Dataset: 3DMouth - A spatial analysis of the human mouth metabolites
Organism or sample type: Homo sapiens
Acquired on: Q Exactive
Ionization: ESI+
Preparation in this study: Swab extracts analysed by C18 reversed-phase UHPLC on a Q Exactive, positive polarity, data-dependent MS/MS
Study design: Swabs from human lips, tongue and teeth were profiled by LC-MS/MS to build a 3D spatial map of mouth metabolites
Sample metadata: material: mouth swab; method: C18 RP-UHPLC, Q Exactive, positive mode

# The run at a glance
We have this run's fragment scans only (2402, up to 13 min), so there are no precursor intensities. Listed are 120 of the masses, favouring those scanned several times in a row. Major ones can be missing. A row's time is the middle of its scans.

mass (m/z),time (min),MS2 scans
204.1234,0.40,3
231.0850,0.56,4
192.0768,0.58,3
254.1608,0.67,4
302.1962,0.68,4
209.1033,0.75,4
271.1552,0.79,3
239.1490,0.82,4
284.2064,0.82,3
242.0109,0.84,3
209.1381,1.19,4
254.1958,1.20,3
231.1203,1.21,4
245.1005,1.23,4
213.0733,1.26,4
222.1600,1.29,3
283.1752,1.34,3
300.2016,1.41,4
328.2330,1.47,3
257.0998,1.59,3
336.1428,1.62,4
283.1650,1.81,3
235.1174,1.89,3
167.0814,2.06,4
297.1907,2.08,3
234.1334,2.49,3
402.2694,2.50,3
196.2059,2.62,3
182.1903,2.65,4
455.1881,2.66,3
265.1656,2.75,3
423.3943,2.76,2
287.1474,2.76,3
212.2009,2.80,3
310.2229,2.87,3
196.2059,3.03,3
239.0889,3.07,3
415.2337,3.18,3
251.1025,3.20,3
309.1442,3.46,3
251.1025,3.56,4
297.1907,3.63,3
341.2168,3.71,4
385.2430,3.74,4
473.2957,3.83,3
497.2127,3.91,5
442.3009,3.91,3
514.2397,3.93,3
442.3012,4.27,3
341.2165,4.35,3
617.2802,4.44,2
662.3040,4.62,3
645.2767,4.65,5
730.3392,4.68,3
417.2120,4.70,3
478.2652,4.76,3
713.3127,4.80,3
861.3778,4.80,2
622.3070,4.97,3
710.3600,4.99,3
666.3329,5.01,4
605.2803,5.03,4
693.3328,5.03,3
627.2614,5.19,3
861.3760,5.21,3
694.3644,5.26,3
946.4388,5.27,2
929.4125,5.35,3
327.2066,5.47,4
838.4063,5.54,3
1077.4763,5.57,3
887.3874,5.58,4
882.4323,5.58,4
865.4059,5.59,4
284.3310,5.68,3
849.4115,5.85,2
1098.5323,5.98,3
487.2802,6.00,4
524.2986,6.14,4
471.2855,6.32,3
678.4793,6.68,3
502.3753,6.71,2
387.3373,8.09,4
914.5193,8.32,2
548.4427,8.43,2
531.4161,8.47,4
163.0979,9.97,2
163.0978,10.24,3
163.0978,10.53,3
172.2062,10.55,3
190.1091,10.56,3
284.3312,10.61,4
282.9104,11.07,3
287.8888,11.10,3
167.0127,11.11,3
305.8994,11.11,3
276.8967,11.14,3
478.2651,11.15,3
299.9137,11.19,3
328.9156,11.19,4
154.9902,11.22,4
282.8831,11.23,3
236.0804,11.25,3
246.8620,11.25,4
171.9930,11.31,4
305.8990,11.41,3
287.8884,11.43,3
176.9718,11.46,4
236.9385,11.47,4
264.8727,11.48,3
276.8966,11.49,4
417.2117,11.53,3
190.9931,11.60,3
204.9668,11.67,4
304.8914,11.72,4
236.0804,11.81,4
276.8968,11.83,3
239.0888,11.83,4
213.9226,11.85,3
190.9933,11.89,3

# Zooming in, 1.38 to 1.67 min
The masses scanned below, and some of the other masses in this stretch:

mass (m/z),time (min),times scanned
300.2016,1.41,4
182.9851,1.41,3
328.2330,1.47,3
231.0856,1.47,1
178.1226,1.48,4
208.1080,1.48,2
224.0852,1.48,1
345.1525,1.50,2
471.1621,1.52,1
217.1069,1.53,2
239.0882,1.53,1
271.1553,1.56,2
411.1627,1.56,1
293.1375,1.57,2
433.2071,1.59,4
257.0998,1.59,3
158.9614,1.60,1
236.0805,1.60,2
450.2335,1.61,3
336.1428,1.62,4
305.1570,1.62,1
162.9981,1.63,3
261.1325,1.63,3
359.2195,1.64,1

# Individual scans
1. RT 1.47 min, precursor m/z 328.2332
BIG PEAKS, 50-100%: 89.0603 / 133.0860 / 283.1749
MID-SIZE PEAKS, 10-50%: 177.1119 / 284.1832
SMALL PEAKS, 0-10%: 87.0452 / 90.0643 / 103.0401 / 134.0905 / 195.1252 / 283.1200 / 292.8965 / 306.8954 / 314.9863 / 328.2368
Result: Tentatively CCOCCOCCOCCOCCOCCOCCO (C14H30O7, [M+NH4]+). (p = 0.61). Likely class: Organooxygen compounds.
Ranked candidates for C14H30O7 [M+NH4]+: 61% CCOCCOCCOCCOCCOCCOCCO; 39% other
Annotated peaks: 328.2368 = precursor; 283.1749 = C12H27O7+ loss of C2H7N; 195.1252 = C8H19O5+ loss of C6H15NO2; 177.1119 = C8H17O4+; 103.0401 = C4H7O3+; 89.0603 = C4H9O2+

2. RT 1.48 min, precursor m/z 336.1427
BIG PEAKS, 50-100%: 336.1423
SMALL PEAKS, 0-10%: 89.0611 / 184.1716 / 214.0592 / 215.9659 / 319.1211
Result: Likely formula C16H19N5O2 ([M+Na]+, ion C16H19N5NaO2+). A better scan would help confirm this. (p = 0.82).
Annotated peaks: 336.1423 = precursor; 319.1211 = C16H16N4NaO2+ loss of NH3

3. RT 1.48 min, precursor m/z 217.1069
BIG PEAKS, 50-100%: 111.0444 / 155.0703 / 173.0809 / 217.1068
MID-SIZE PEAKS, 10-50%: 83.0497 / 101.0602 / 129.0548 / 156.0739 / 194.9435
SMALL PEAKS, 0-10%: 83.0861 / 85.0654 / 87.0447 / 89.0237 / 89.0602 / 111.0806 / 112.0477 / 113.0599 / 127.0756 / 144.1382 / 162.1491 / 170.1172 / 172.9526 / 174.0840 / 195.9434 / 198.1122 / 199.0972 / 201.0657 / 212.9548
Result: Tentative composition C10H17O5+. (p = 0.86).
Annotated peaks: 217.1068 = precursor; 199.0972 = C10H15O4+ loss of H2O; 129.0548 = C6H9O3+ loss of C4H8O2; 127.0756 = C7H11O2+ loss of C3H6O3; 111.0444 = C6H7O2+ loss of C4H10O3; 101.0602 = C5H9O2+ loss of C5H8O3; 89.0602 = C4H9O2+ loss of C6H8O3; 83.0497 = C5H7O+ loss of C5H10O4

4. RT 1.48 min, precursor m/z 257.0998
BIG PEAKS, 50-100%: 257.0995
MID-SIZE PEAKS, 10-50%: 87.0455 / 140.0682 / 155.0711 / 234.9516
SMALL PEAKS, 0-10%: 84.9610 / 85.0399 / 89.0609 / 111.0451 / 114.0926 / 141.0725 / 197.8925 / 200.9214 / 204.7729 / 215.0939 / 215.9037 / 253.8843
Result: Ion formula C10H18NaO6+; adduct and structure open. Another ion of the same compound would help confirm this.

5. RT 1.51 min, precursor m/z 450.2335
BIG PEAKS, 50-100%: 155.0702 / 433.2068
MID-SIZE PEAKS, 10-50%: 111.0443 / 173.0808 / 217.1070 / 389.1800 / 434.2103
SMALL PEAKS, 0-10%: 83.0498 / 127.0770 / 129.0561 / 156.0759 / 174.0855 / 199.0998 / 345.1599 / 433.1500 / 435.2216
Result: Likely 1,4,7,14,17,20-hexaoxacyclohexacosane-8,13,21,26-tetrone, O=C1CCCCC(=O)OCCOCCOC(=O)CCCCC(=O)OCCOCCO1 (C20H32O10, [M+NH4]+). (p = 0.74). Likely class: Carboxylic acids and derivatives.
Ranked candidates for C20H32O10 [M+NH4]+: 74% 1,4,7,14,17,20-hexaoxacyclohexacosane-8,13,21,26-tetrone, O=C1CCCCC(=O)OCCOCCOC(=O)CCCCC(=O)OCCOCCO1; 26% other
Annotated peaks: 433.2068 = C20H33O10+ loss of NH3; 389.1800 = C18H29O9+ loss of C2H7NO; 217.1070 = C10H17O5+; 127.0770 = C7H11O2+; 111.0443 = C6H7O2+; 83.0498 = C5H7O+

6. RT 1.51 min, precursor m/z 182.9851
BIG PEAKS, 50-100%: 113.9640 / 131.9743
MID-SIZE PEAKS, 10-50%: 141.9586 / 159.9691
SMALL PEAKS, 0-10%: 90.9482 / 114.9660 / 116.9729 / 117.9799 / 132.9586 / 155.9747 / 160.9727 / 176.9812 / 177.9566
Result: Reads as inorganic or metal-containing ion. (p = 0.80)

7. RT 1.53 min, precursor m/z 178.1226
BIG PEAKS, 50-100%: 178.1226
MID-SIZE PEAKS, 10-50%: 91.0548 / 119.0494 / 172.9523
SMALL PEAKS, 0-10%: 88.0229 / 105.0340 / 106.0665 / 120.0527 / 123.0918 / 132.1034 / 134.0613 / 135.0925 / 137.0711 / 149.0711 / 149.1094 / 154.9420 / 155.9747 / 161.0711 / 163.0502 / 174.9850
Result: Ion formula C11H16NO+; adduct and structure open.

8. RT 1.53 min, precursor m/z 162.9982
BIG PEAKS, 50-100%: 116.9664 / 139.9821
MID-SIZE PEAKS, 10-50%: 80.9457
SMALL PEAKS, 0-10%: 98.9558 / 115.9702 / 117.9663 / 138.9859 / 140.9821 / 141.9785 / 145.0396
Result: Reads as inorganic or metal-containing ion. (p = 0.80)

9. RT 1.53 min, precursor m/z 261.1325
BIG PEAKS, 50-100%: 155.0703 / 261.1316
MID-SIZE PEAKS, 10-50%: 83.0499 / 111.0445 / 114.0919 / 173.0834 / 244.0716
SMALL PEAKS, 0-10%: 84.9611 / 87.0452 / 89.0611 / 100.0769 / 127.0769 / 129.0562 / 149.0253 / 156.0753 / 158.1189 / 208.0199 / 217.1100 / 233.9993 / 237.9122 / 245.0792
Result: Reads as magnesium adduct ion (MgC12H19N3O2+). (p = 0.65)

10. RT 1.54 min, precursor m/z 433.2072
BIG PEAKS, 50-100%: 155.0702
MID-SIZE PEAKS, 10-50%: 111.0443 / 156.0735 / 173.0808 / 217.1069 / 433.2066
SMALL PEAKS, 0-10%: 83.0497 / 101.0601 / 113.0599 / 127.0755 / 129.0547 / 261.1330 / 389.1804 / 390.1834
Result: Tentatively 1,4,7,14,17,20-hexaoxacyclohexacosane-8,13,21,26-tetrone, O=C1CCCCC(=O)OCCOCCOC(=O)CCCCC(=O)OCCOCCO1 (C20H32O10, [M+H]+). (p = 0.67). Likely class: Carboxylic acids and derivatives.
Ranked candidates for C20H32O10 [M+H]+: 67% 1,4,7,14,17,20-hexaoxacyclohexacosane-8,13,21,26-tetrone, O=C1CCCCC(=O)OCCOCCOC(=O)CCCCC(=O)OCCOCCO1; 33% other
Annotated peaks: 433.2066 = precursor; 389.1804 = C18H29O9+ loss of C2H4O; 217.1069 = C10H17O5+; 129.0547 = C6H9O3+; 127.0755 = C7H11O2+; 111.0443 = C6H7O2+; 83.0497 = C5H7O+

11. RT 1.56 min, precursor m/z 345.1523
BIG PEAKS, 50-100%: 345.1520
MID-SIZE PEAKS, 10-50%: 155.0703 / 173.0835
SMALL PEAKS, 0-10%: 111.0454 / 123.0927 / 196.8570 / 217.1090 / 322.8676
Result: Tentative composition C14H26NaO8+. Another ion of the same compound would help confirm this.

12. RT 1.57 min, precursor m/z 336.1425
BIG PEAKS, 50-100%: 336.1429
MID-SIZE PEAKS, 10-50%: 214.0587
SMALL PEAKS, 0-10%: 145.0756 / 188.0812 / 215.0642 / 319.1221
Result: Likely formula C16H19N5O2 ([M+Na]+, ion C16H19N5NaO2+). (p = 0.82).
Annotated peaks: 336.1429 = precursor; 214.0587 = C9H9N3NaO2+ loss of C7H10N2

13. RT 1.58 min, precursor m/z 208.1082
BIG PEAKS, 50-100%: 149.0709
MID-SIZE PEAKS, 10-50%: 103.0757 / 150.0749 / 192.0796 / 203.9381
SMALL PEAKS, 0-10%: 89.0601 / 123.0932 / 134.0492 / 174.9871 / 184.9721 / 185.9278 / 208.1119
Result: Likely formula C10H13N3O2 ([M+H]+, ion C10H14N3O2+). (p = 0.73).
Annotated peaks: 192.0796 = C9H10N3O2+ loss of CH4; 149.0709 = C8H9N2O+ loss of C2H5NO; 103.0757 = C5H11O2+ loss of C5H3N3

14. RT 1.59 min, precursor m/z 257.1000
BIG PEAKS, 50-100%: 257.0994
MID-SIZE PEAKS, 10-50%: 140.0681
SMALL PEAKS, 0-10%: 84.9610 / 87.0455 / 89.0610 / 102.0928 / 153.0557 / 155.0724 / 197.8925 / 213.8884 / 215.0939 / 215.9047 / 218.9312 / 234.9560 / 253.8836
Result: Ion formula C10H18NaO6+; adduct and structure open. Another ion of the same compound would help confirm this.

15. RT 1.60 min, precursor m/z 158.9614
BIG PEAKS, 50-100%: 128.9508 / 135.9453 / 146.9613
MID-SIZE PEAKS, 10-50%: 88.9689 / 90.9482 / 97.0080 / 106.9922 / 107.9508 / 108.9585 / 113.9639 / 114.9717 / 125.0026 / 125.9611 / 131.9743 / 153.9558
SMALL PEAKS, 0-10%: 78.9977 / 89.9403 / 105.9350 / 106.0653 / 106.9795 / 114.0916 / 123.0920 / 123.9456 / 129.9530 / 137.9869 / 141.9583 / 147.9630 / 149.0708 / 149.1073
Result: Reads as salt cluster ion. (p = 0.80)

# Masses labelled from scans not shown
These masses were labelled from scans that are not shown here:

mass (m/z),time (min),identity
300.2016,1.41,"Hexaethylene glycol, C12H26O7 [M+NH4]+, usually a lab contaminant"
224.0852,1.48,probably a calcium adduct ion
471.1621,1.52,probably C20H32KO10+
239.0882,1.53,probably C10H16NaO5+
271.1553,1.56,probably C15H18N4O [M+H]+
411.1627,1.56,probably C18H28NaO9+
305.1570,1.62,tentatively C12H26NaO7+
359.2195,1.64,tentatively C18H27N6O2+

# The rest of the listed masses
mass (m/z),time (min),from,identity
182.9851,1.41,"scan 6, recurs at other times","probably an inorganic or metal-containing ion (perhaps background, or a peak's tail)"
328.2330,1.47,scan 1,"tentatively CCOCCOCCOCCOCCOCCOCCO, C14H30O7 [M+NH4]+, usually a lab contaminant"
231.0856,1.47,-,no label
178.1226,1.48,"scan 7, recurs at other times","probably C11H16NO+ (perhaps background, or a peak's tail)"
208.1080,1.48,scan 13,probably C10H13N3O2 [M+H]+
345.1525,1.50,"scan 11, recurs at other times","tentatively C14H26NaO8+ (perhaps background, or a peak's tail)"
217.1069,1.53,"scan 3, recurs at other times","tentatively C10H17O5+ (perhaps background, or a peak's tail)"
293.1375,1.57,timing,probably [M+Na]+ of the molecule that gives 271.1553 (C15H18N4O)
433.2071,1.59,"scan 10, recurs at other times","tentatively 1,4,7,14,17,20-hexaoxacyclohexacosane-8,13,21,26-tetrone, C20H32O10 [M+H]+, usually a lab contaminant (perhaps background, or a peak's tail)"
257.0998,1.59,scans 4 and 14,probably C10H18NaO6+
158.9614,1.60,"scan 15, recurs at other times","probably a salt cluster ion (perhaps background, or a peak's tail)"
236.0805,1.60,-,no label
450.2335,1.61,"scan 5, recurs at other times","likely 1,4,7,14,17,20-hexaoxacyclohexacosane-8,13,21,26-tetrone, C20H32O10 [M+NH4]+, usually a lab contaminant (perhaps background, or a peak's tail)"
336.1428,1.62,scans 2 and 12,probably C16H19N5O2 [M+Na]+
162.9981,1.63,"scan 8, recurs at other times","probably an inorganic or metal-containing ion (perhaps background, or a peak's tail)"
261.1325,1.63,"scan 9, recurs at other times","probably a magnesium adduct ion (perhaps background, or a peak's tail)"

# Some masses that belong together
- At 1.56 min, 2 masses probably come from one molecule, C15H18N4O: 271.1553 [M+H]+ and 293.1375 [M+Na]+.